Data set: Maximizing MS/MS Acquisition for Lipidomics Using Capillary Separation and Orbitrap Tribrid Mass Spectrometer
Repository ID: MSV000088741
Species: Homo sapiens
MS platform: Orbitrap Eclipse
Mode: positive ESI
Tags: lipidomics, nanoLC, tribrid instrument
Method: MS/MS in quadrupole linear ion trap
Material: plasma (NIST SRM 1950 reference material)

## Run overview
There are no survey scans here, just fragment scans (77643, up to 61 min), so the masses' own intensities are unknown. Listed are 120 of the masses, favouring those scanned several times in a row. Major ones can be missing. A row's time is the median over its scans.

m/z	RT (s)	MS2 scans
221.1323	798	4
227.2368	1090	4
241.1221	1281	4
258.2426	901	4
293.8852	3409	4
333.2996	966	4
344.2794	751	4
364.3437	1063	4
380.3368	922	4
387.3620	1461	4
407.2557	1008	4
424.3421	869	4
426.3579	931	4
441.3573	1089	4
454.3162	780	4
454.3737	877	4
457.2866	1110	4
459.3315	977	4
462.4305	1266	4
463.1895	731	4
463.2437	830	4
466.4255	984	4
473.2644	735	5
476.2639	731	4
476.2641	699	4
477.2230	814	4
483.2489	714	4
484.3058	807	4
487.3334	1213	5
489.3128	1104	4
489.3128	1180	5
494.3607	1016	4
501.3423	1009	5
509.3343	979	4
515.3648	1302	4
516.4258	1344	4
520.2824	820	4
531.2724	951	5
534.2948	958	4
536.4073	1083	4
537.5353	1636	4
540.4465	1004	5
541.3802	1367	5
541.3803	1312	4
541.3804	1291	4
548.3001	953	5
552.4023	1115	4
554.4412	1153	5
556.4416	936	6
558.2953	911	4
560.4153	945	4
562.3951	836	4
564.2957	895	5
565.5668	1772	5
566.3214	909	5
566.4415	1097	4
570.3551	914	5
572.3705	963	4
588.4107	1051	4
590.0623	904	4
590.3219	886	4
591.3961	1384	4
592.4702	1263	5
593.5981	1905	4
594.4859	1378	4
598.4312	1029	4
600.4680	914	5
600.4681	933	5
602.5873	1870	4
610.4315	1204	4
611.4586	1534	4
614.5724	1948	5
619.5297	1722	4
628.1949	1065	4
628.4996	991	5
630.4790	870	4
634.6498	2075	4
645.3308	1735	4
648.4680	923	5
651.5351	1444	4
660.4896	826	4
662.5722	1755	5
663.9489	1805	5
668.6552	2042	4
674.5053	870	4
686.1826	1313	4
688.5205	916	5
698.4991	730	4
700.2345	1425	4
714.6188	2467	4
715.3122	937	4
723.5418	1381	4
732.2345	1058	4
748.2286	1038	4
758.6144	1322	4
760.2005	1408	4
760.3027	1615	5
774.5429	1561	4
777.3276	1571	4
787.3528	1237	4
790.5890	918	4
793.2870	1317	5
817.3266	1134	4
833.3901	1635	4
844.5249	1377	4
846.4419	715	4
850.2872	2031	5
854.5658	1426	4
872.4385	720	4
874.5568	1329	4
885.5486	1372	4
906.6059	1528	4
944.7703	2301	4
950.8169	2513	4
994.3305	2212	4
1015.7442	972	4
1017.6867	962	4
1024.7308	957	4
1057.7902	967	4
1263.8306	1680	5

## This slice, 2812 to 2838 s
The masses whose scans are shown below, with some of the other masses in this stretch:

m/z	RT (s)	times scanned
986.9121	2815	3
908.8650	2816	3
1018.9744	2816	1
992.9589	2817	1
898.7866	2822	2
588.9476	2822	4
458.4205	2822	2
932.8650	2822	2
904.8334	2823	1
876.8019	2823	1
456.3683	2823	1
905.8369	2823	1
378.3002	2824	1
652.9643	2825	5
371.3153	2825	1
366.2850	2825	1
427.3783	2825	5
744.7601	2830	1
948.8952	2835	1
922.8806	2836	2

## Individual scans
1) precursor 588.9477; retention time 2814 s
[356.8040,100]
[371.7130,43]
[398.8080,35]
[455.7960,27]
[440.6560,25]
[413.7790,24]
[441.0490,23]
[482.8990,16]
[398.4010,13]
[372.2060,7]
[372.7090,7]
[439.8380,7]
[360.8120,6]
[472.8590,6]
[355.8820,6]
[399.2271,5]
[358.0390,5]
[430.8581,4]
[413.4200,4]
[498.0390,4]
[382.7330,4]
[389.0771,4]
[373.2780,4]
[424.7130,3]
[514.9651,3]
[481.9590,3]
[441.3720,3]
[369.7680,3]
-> Likely inorganic or metal-containing ion. Estimated probability 0.65.

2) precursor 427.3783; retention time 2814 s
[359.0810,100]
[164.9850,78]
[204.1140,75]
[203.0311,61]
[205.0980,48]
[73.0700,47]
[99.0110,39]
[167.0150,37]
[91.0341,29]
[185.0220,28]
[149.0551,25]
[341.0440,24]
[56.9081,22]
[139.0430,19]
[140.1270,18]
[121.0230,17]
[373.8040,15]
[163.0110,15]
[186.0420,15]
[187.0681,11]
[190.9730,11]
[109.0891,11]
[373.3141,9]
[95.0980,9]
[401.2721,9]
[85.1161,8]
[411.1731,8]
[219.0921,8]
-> Best ion formula, uncertain: C26H51O4+. Some main peaks are unassigned, so the spectrum may be mixed.

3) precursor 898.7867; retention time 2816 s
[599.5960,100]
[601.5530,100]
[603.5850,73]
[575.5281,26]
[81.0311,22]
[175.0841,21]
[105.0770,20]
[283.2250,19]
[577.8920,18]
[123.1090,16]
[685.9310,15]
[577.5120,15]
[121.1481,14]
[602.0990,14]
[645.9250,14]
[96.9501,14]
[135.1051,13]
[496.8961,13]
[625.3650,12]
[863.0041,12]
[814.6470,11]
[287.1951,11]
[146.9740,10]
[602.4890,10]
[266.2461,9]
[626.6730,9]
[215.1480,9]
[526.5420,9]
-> The ion is C57H104NO6+. Estimated probability 0.98. Likely class: Glycerolipids.
Assigned peaks: 266.2461 C17H32NO+; 283.2250 C17H31O3+; 599.5960 C38H79O4+; 601.5530 C40H73O3+; 602.4890 C38H66O5+•; 603.5850 C44H75+

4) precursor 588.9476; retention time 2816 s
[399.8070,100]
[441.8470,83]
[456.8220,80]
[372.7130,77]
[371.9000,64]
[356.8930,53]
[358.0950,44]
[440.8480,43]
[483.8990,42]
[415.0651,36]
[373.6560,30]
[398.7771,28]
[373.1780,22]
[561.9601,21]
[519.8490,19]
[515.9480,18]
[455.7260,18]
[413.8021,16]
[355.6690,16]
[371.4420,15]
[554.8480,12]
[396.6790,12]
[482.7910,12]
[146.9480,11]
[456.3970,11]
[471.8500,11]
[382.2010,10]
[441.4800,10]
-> Likely inorganic or metal-containing ion. Estimated probability 0.65.

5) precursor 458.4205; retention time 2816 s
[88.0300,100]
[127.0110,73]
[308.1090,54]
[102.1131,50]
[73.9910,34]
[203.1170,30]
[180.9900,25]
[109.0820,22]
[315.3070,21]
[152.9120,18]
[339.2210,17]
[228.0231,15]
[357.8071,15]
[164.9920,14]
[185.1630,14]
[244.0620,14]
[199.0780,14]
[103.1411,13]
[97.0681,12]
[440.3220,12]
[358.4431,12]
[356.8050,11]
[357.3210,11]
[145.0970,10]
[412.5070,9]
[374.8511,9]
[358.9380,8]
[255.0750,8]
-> Best ion formula, uncertain: C27H56NO4+. Some main peaks are unassigned, so the spectrum may be mixed.

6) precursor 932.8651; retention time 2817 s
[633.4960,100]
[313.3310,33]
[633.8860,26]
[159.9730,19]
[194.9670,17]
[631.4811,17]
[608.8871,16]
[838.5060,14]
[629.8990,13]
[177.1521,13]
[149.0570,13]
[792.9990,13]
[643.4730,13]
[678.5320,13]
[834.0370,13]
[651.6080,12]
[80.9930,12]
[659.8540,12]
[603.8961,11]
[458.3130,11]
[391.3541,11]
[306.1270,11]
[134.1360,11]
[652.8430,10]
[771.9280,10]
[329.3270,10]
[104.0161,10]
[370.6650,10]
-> Best ion formula, uncertain: C59H114NO6+. Some main peaks are unassigned, so the spectrum may be mixed.

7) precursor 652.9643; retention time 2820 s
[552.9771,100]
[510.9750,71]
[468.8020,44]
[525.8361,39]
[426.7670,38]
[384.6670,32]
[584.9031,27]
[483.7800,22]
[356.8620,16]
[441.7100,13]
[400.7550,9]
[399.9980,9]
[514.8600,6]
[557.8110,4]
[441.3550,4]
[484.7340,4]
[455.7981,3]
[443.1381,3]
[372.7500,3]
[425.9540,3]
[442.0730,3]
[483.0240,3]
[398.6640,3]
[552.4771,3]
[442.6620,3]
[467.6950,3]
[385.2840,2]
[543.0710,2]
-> Likely inorganic or metal-containing ion. Estimated probability 0.65.

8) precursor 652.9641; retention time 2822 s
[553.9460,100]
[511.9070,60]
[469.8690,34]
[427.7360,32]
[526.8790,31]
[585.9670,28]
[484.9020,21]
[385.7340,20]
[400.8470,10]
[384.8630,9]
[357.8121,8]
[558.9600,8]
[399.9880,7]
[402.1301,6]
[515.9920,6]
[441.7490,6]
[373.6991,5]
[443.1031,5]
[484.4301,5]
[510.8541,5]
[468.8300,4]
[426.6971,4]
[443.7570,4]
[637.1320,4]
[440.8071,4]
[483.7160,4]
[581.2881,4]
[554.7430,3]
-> Likely inorganic or metal-containing ion. Estimated probability 0.65.

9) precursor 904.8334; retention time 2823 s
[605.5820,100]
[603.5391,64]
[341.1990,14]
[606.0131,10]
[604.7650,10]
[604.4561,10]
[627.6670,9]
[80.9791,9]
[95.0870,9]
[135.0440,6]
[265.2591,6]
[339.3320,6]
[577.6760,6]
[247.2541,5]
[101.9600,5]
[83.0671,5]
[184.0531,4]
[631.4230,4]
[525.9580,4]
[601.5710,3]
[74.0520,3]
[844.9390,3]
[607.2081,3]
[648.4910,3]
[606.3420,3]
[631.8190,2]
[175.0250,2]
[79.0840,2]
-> The ion is C57H110NO6+.

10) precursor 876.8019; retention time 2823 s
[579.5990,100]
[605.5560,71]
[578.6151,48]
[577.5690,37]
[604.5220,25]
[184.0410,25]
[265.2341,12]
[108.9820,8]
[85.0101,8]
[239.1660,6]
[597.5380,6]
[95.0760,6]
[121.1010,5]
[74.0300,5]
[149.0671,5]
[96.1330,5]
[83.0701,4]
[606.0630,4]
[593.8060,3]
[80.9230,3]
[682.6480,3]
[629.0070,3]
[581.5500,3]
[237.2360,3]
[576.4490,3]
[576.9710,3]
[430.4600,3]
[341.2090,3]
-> Best ion formula, uncertain: C55H106NO6+.

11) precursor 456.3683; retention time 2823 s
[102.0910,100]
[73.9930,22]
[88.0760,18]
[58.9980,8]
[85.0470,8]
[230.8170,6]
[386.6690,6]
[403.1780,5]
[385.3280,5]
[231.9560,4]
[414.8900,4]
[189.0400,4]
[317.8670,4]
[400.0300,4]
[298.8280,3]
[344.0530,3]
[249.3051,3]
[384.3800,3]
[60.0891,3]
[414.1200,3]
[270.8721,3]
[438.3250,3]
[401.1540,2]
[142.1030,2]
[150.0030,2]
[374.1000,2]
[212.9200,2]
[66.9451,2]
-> Best ion formula, uncertain: C26H50NO5+. Estimated probability 0.62.
Assigned peaks: 88.0760 C4H10NO+; 102.0910 C5H12NO+

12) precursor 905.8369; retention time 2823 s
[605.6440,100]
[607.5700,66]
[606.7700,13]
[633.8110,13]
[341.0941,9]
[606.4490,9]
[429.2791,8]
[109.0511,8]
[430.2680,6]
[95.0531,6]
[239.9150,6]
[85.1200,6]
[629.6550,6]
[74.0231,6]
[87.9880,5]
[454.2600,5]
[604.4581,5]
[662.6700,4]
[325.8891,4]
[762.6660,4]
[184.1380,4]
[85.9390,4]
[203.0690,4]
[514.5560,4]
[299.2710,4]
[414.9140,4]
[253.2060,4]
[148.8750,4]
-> The ion is C57H110NO6+. Estimated probability 0.92. Likely class: Glycerolipids. What was isolated is the M+1 isotope of that ion.

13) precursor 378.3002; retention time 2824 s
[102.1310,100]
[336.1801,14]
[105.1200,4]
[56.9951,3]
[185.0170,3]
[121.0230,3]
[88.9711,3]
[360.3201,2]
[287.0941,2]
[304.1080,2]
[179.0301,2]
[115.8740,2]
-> Best ion formula, uncertain: C23H40NO3+. Some main peaks are unassigned, so the spectrum may be mixed.

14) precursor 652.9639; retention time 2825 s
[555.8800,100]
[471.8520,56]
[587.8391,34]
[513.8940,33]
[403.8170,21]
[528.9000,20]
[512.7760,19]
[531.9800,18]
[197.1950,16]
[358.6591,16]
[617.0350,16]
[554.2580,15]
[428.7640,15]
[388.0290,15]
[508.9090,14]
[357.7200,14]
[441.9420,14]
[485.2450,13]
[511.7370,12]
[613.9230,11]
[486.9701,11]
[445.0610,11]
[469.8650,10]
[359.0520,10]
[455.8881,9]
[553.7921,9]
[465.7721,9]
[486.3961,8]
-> Likely inorganic or metal-containing ion. Estimated probability 0.65.

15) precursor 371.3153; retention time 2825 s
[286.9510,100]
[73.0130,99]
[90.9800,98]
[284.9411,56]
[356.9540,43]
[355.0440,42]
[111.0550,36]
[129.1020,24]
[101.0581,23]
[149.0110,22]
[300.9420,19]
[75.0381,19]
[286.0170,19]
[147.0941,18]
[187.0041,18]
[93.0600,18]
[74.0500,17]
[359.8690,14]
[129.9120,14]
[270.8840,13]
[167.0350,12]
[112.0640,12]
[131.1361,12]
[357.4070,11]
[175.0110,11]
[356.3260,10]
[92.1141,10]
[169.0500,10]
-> Unknown.

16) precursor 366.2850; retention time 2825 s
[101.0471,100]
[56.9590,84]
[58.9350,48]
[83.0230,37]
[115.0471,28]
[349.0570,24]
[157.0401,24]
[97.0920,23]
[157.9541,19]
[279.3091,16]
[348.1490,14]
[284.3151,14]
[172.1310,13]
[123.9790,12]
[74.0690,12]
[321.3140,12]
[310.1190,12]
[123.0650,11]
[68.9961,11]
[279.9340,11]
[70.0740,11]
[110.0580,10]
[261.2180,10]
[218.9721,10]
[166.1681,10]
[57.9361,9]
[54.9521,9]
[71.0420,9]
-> No annotation.

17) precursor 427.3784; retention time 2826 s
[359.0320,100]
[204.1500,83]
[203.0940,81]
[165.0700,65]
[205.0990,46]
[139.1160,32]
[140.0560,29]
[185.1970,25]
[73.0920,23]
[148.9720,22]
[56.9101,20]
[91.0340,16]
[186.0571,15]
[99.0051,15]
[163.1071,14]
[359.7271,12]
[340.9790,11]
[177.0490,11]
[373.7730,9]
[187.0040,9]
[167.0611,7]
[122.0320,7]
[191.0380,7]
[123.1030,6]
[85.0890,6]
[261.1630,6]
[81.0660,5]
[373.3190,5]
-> Best ion formula, uncertain: C26H51O4+. Some main peaks are unassigned, so the spectrum may be mixed.

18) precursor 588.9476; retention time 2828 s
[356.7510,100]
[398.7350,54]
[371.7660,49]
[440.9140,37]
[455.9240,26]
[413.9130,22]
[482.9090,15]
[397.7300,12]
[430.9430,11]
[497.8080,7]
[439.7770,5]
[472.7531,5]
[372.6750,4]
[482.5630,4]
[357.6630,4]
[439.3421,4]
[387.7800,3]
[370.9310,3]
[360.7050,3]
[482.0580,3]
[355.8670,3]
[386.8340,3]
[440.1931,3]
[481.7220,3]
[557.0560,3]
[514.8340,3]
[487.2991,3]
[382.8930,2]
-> Likely inorganic or metal-containing ion. Estimated probability 0.65.

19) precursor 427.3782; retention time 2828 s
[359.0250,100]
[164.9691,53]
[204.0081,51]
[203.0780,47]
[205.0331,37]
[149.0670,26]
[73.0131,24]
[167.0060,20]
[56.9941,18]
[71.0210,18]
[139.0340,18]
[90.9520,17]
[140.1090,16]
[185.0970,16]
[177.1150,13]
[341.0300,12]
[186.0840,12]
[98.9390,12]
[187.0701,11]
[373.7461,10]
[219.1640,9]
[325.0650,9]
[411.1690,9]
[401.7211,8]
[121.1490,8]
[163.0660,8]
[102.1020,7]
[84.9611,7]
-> The ion is C26H51O4+. A better scan would help confirm this. Some main peaks are unassigned, so the spectrum may be mixed.

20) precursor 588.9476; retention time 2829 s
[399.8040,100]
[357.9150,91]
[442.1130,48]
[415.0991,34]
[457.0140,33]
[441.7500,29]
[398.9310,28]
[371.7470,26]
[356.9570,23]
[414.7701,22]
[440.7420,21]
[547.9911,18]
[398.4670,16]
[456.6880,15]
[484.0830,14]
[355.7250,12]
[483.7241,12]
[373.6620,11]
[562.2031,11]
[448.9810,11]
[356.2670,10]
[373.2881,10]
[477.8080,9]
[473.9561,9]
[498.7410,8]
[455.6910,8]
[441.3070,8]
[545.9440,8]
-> Likely inorganic or metal-containing ion. Estimated probability 0.65.

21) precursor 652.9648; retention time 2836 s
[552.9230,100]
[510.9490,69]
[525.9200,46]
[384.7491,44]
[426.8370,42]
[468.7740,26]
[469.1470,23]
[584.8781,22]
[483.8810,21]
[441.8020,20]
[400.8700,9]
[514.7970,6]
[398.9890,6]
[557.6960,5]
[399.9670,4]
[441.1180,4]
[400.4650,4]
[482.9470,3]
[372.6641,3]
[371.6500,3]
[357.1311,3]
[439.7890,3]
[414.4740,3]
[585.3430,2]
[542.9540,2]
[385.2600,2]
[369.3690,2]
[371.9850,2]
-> Likely inorganic or metal-containing ion. Estimated probability 0.65.

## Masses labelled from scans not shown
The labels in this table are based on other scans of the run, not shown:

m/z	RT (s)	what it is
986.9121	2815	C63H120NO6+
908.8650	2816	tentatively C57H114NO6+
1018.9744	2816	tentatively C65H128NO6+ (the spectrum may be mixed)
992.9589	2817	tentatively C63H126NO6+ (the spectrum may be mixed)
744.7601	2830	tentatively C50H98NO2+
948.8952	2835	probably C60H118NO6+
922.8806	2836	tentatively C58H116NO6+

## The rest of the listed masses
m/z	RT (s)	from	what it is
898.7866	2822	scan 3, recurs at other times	C57H104NO6+ (perhaps background, or a peak's tail)
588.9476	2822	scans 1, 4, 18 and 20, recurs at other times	probably an inorganic or metal-containing ion (perhaps background, or a peak's tail)
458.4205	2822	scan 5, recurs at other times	tentatively C27H56NO4+ (the spectrum may be mixed) (perhaps background, or a peak's tail)
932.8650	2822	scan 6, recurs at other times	tentatively C59H114NO6+ (the spectrum may be mixed) (perhaps background, or a peak's tail)
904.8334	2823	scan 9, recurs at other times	probably C57H110NO6+ (perhaps background, or a peak's tail)
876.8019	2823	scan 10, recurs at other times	tentatively C55H106NO6+ (perhaps background, or a peak's tail)
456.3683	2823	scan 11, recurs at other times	tentatively C26H50NO5+ (perhaps background, or a peak's tail)
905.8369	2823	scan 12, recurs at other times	perhaps an isotope peak of C57H110NO6+ (perhaps background, or a peak's tail)
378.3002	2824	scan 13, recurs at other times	tentatively C23H40NO3+ (the spectrum may be mixed) (perhaps background, or a peak's tail)
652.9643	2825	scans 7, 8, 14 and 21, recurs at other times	probably an inorganic or metal-containing ion (perhaps background, or a peak's tail)
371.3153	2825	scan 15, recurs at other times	unlabelled (perhaps background, or a peak's tail)
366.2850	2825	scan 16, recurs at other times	unlabelled (perhaps background, or a peak's tail)
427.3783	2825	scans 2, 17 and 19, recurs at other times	tentatively C26H51O4+ (the spectrum may be mixed) (perhaps background, or a peak's tail)